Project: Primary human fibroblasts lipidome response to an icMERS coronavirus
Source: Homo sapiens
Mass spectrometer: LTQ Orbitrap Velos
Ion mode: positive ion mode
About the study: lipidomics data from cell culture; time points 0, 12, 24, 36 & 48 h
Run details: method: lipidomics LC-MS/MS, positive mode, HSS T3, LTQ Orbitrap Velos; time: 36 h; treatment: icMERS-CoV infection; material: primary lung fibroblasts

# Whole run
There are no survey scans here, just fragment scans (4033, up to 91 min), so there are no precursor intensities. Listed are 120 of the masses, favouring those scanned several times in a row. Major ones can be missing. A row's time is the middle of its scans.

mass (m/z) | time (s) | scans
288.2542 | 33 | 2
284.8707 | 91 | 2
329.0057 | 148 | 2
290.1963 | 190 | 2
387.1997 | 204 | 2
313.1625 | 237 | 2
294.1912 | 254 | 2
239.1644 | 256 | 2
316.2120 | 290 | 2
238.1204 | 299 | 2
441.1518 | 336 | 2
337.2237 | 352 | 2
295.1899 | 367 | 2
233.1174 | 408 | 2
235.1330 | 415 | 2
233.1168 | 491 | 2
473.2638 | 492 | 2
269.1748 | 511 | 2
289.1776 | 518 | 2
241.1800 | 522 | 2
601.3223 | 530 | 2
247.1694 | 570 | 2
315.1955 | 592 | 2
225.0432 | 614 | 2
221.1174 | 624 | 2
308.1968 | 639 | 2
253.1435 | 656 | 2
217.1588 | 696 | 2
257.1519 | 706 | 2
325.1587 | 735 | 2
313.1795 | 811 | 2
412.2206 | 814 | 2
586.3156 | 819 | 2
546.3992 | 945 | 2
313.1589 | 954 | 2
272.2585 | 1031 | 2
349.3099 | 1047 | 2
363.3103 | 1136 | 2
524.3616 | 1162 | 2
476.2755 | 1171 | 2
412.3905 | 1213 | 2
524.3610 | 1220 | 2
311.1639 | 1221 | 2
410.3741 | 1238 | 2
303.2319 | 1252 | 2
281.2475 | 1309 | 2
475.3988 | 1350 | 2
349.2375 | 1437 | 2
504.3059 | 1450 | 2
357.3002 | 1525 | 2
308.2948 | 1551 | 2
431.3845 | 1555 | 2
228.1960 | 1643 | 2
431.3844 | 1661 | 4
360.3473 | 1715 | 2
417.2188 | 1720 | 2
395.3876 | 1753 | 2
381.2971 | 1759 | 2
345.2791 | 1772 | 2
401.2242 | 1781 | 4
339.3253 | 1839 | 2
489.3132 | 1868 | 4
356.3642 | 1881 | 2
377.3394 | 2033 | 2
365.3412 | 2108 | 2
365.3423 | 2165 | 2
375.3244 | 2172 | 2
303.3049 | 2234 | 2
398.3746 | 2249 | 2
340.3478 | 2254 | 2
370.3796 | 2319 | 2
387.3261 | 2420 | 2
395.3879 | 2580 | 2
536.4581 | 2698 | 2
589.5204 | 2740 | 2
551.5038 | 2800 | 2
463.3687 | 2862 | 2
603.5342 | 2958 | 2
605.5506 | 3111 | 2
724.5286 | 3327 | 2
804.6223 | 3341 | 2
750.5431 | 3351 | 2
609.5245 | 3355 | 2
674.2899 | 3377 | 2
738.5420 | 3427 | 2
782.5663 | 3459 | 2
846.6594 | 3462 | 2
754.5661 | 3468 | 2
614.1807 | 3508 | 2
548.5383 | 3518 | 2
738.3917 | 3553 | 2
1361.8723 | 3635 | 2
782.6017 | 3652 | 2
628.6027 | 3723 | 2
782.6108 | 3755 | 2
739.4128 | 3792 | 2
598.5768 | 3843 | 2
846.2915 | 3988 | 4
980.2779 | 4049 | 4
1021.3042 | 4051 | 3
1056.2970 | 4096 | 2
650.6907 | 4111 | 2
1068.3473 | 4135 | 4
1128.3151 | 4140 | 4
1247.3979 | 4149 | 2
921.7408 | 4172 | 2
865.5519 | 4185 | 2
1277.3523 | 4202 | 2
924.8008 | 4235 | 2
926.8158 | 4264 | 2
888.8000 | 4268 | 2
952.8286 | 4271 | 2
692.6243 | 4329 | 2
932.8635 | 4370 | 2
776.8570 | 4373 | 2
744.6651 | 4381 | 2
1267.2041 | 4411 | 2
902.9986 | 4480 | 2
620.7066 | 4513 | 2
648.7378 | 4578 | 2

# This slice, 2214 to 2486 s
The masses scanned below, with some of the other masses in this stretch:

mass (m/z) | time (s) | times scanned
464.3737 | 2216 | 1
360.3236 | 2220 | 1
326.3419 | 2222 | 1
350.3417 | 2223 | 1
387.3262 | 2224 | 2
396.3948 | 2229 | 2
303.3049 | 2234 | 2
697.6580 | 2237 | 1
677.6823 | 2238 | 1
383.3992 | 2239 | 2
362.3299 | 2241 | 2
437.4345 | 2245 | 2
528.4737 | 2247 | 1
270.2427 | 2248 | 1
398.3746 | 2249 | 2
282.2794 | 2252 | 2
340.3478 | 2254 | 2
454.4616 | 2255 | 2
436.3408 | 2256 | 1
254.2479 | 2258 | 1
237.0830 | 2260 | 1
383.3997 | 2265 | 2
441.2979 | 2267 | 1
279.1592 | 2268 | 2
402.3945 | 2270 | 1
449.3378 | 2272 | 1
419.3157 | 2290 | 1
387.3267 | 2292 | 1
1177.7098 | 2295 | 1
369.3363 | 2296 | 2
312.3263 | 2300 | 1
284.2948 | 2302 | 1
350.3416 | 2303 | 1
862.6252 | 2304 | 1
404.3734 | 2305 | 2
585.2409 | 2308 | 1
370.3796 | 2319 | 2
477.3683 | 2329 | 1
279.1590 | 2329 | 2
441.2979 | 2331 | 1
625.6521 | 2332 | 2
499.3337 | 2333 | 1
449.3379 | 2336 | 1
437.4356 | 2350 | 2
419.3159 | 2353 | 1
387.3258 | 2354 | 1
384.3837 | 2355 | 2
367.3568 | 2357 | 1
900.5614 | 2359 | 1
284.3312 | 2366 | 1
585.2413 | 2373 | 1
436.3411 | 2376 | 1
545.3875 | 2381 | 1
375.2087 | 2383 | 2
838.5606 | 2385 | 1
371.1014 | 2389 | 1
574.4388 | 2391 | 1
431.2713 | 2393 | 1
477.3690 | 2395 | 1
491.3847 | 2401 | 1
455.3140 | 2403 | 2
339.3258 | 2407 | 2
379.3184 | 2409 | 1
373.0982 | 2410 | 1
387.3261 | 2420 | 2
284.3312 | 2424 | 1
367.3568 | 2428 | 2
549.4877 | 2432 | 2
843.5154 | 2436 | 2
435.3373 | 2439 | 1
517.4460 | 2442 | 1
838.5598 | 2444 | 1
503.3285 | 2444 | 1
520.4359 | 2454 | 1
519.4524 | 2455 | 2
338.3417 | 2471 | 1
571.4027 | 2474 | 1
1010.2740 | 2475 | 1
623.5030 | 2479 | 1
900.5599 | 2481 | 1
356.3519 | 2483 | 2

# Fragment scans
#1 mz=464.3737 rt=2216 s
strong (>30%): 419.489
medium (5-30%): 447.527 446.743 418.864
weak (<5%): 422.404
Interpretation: Ion formula probably C28H50NO4+. Much of the strong signal is not assigned to this ion.

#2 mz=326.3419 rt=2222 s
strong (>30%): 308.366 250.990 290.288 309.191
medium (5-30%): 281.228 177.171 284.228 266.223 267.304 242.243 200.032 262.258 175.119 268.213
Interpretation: No confident match or formula.

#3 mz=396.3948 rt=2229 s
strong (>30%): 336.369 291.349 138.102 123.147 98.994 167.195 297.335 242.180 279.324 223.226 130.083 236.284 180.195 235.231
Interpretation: By mass alone: 138.102 C7H12N3+.

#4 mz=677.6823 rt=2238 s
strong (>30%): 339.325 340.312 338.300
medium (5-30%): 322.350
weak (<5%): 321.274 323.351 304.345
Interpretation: Ion formula probably C44H87N2O2+. What was isolated is the M+2 isotope of that ion. Confidence 0.62.

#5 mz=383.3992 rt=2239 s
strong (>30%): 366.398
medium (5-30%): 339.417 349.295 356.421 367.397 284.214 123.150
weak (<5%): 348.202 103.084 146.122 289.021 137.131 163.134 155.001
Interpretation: Likely formula C24H50N2O ([M+H]+, ion C24H51N2O+). This scan alone may not settle the call. Confidence 0.71.
Chance of each structure for C24H50N2O [M+H]+: 10% CCCCCCCCCCCCCCCCCCNCCCCNC(C)=O; 7% CCCCCCCCCCCCCCCCCCC(=O)NCCCCCN (in silico); 4% N-(2-aminoethyl)docosanamide, CCCCCCCCCCCCCCCCCCCCCC(=O)NCCN; 79% other

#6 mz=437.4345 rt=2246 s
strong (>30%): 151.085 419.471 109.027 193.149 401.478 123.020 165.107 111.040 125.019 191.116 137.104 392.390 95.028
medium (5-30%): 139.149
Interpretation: Ion formula C29H57O2+; adduct and structure open. This scan alone may not settle the call. Much of the strong signal is not assigned to this ion.

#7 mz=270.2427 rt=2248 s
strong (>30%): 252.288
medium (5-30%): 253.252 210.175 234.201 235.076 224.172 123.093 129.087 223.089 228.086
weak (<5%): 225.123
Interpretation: Ion formula probably C16H32NO2+. Much of the strong signal is not assigned to this ion.

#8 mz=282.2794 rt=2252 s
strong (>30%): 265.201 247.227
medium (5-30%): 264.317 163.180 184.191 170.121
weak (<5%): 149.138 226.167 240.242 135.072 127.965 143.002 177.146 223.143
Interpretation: Ion formula probably C18H36NO+. Much of the strong signal is not assigned to this ion.

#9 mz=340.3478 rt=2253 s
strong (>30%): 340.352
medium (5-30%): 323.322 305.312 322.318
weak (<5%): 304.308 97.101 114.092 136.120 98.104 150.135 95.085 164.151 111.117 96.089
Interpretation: Losses from the precursor: NH3 to 323.322, H2O + NH3 to 305.312. By mass alone: 114.092 C6H12NO+, 111.117 C8H15+, 97.101 C7H13+, 95.085 C7H11+.

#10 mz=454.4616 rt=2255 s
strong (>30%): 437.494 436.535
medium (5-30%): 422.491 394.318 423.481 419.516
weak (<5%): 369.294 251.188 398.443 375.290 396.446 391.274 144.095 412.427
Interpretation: Ion formula probably C29H60NO2+. This scan alone may not settle the call. Much of the strong signal is not assigned to this ion.

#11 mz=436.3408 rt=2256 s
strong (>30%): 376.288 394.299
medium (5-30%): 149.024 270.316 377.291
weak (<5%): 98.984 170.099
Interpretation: Ion formula probably C26H46NO4+. This scan alone may not settle the call.

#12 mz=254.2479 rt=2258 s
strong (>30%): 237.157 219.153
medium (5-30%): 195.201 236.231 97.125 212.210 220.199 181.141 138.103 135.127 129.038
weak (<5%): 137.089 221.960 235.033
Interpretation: Ion formula C16H32NO+; adduct and structure open. This scan alone may not settle the call. Much of the strong signal is not assigned to this ion.

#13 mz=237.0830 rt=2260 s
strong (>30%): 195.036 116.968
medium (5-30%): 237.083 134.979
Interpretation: Reads as inorganic or metal-containing ion. Confidence 0.93.

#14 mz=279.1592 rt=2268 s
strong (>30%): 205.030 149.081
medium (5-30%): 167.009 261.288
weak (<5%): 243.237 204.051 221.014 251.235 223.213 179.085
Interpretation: Ion formula C16H23O4+; adduct and structure open. This scan alone may not settle the call. Much of the strong signal is not assigned to this ion.

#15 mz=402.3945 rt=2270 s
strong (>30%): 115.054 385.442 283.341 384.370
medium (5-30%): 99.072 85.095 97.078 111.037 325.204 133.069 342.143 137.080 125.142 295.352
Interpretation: Ion formula probably C24H52NO3+. Much of the strong signal is not assigned to this ion.

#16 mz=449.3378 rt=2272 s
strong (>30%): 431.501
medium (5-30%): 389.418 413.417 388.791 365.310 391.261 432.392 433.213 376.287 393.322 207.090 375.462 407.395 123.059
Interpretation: Ion formula probably C26H45N2O4+. This scan alone may not settle the call. Much of the strong signal is not assigned to this ion.

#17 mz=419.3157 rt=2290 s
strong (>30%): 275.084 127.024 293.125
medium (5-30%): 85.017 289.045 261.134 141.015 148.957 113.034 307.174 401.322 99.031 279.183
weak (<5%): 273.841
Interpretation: Ion formula probably C26H43O4+. This scan alone may not settle the call. Much of the strong signal is not assigned to this ion.

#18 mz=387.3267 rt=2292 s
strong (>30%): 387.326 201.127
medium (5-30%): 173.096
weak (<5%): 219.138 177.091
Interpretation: Ion formula probably C26H43O2+. Confidence 0.64.
Peak formulas, by exact mass: 173.096 = C12H13O+; 201.127 = C14H17O+ (C12H26O lost); 219.138 = C14H19O2+ (C12H24 lost); 387.326 = precursor

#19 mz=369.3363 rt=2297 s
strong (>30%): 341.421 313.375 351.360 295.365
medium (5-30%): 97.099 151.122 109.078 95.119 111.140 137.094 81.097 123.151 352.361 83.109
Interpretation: Ion formula C23H45O3+; adduct and structure open. This scan alone may not settle the call. Much of the strong signal is not assigned to this ion.

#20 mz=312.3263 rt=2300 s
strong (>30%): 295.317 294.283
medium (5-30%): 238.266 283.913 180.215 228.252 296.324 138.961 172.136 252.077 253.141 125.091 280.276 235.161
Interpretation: Ion formula probably C20H42NO+.

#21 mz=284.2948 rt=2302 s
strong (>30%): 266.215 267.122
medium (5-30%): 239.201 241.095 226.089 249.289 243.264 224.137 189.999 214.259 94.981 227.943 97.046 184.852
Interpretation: Ion formula probably C18H38NO+. Much of the strong signal is not assigned to this ion.

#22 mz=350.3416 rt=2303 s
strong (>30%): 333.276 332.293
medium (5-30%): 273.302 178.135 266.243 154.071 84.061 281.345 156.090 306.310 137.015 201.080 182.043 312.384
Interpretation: Ion formula probably C23H44NO+. This scan alone may not settle the call. Much of the strong signal is not assigned to this ion.

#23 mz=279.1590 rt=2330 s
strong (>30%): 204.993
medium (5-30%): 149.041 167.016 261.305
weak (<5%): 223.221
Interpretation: Ion formula C16H23O4+; adduct and structure open. This scan alone may not settle the call. Much of the strong signal is not assigned to this ion.

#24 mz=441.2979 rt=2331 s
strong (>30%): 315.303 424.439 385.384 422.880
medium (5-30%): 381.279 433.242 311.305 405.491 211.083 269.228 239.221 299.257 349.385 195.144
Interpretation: Ion formula probably C26H42NaO4+. This ion alone may not settle the call. Much of the strong signal is not assigned to this ion.

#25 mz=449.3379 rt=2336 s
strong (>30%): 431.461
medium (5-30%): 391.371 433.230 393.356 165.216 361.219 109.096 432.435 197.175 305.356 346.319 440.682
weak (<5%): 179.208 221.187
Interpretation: Ion formula probably C26H45N2O4+. This scan alone may not settle the call. Much of the strong signal is not assigned to this ion.

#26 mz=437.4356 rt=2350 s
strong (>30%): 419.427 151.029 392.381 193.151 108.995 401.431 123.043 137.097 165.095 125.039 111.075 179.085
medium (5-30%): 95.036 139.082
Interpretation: Ion formula C29H57O2+; adduct and structure open. This scan alone may not settle the call. Much of the strong signal is not assigned to this ion.

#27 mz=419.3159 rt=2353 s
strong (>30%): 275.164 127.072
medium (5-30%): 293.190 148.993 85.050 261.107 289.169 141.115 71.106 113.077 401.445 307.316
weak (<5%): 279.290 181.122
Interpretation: Ion formula probably C26H43O4+. Much of the strong signal is not assigned to this ion.

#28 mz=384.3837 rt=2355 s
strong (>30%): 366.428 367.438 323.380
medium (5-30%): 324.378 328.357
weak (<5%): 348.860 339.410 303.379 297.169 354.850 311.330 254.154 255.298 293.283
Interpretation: Ion formula probably C24H50NO2+. Much of the strong signal is not assigned to this ion.

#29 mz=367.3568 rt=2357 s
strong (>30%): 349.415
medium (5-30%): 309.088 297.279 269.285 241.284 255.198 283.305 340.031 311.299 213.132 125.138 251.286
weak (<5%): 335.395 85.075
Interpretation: Ion formula probably C24H47O2+. Much of the strong signal is not assigned to this ion.

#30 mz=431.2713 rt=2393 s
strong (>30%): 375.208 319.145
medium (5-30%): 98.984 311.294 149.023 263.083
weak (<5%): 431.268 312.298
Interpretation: Tentative formulas, best first: C26H40O3P+ 0.21. Losses from the precursor: C4H8 to 375.208.

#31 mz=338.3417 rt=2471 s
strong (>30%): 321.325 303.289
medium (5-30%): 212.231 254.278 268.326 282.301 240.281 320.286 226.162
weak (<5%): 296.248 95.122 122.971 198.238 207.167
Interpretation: Ion formula C22H44NO+; adduct and structure open. This scan alone may not settle the call. Much of the strong signal is not assigned to this ion.

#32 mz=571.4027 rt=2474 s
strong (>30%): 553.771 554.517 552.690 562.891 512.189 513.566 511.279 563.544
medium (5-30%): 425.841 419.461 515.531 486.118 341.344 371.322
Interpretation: Ion formula probably C35H56ClN2O2+. This scan alone may not settle the call. Much of the strong signal is not assigned to this ion.

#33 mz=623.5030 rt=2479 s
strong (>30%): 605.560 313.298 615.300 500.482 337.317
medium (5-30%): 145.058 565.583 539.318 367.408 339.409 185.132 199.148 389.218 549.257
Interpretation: Ion formula probably C41H67O4+. Much of the strong signal is not assigned to this ion.

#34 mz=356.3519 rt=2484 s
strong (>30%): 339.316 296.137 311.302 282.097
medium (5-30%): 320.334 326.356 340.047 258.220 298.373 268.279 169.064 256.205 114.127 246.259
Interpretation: Ion formula probably C22H46NO2+. Much of the strong signal is not assigned to this ion.

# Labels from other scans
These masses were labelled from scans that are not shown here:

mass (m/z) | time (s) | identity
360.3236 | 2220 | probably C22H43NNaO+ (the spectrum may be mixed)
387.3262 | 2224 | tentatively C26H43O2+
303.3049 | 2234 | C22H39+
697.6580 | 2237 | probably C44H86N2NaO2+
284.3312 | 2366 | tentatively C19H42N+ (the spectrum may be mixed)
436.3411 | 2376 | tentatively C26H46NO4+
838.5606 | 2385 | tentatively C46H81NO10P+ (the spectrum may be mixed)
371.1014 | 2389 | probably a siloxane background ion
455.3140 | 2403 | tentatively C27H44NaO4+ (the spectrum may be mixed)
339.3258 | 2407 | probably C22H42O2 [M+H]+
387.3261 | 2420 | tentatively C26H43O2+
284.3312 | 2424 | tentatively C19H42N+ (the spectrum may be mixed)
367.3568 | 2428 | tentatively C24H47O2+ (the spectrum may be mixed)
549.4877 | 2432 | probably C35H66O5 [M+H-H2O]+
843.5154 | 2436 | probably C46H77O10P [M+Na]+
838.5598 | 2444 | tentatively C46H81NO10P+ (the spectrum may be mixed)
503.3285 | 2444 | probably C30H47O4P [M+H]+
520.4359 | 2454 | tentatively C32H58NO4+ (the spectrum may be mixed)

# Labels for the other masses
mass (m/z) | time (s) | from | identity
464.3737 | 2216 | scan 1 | tentatively C28H50NO4+ (the spectrum may be mixed)
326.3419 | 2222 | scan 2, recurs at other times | not assigned (perhaps background, or a peak's tail)
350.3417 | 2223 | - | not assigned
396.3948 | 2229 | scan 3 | not assigned
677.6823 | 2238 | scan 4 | perhaps an isotope peak of C44H87N2O2+
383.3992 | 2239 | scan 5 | probably C24H50N2O [M+H]+
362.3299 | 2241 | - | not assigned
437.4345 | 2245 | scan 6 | probably C29H57O2+ (the spectrum may be mixed)
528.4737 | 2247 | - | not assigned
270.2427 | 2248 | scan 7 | tentatively C16H32NO2+ (the spectrum may be mixed)
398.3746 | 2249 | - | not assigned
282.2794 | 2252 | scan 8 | tentatively C18H36NO+ (the spectrum may be mixed)
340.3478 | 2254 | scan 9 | not assigned
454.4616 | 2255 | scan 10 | tentatively C29H60NO2+ (the spectrum may be mixed)
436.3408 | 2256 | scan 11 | tentatively C26H46NO4+
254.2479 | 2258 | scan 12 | probably C16H32NO+ (the spectrum may be mixed)
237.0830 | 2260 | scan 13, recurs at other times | probably an inorganic or metal-containing ion (perhaps background, or a peak's tail)
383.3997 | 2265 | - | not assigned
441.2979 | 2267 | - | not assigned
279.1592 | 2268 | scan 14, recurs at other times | probably C16H23O4+ (the spectrum may be mixed) (perhaps background, or a peak's tail)
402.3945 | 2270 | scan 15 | tentatively C24H52NO3+ (the spectrum may be mixed)
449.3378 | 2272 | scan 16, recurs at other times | tentatively C26H45N2O4+ (the spectrum may be mixed) (perhaps background, or a peak's tail)
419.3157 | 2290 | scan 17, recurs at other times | tentatively C26H43O4+ (the spectrum may be mixed) (perhaps background, or a peak's tail)
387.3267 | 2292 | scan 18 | tentatively C26H43O2+
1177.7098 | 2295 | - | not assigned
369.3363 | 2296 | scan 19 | probably C23H45O3+ (the spectrum may be mixed)
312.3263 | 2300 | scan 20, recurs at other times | tentatively C20H42NO+ (perhaps background, or a peak's tail)
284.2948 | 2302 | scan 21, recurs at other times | tentatively C18H38NO+ (the spectrum may be mixed) (perhaps background, or a peak's tail)
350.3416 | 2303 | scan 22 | tentatively C23H44NO+ (the spectrum may be mixed)
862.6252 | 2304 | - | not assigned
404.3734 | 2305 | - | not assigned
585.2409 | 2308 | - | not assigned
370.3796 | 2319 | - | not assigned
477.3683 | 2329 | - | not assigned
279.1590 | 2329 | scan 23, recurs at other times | probably C16H23O4+ (the spectrum may be mixed) (perhaps background, or a peak's tail)
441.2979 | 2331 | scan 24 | tentatively C26H42NaO4+ (the spectrum may be mixed)
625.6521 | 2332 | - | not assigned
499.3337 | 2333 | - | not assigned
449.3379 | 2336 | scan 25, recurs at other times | tentatively C26H45N2O4+ (the spectrum may be mixed) (perhaps background, or a peak's tail)
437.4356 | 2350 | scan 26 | probably C29H57O2+ (the spectrum may be mixed)
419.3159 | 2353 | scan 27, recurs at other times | tentatively C26H43O4+ (the spectrum may be mixed) (perhaps background, or a peak's tail)
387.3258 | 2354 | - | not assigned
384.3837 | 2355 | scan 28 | tentatively C24H50NO2+ (the spectrum may be mixed)
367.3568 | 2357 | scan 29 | tentatively C24H47O2+ (the spectrum may be mixed)
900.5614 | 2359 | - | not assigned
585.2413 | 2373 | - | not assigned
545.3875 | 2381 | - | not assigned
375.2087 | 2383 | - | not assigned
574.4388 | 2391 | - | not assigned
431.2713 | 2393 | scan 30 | not assigned
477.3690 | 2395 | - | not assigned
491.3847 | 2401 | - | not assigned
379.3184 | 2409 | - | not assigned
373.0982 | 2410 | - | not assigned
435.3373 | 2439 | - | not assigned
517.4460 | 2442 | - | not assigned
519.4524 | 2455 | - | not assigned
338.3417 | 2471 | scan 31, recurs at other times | probably C22H44NO+ (the spectrum may be mixed) (perhaps background, or a peak's tail)
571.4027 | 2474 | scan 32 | tentatively C35H56ClN2O2+ (the spectrum may be mixed)
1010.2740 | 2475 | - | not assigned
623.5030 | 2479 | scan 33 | tentatively C41H67O4+ (the spectrum may be mixed)
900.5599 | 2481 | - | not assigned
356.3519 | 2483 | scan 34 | tentatively C22H46NO2+ (the spectrum may be mixed)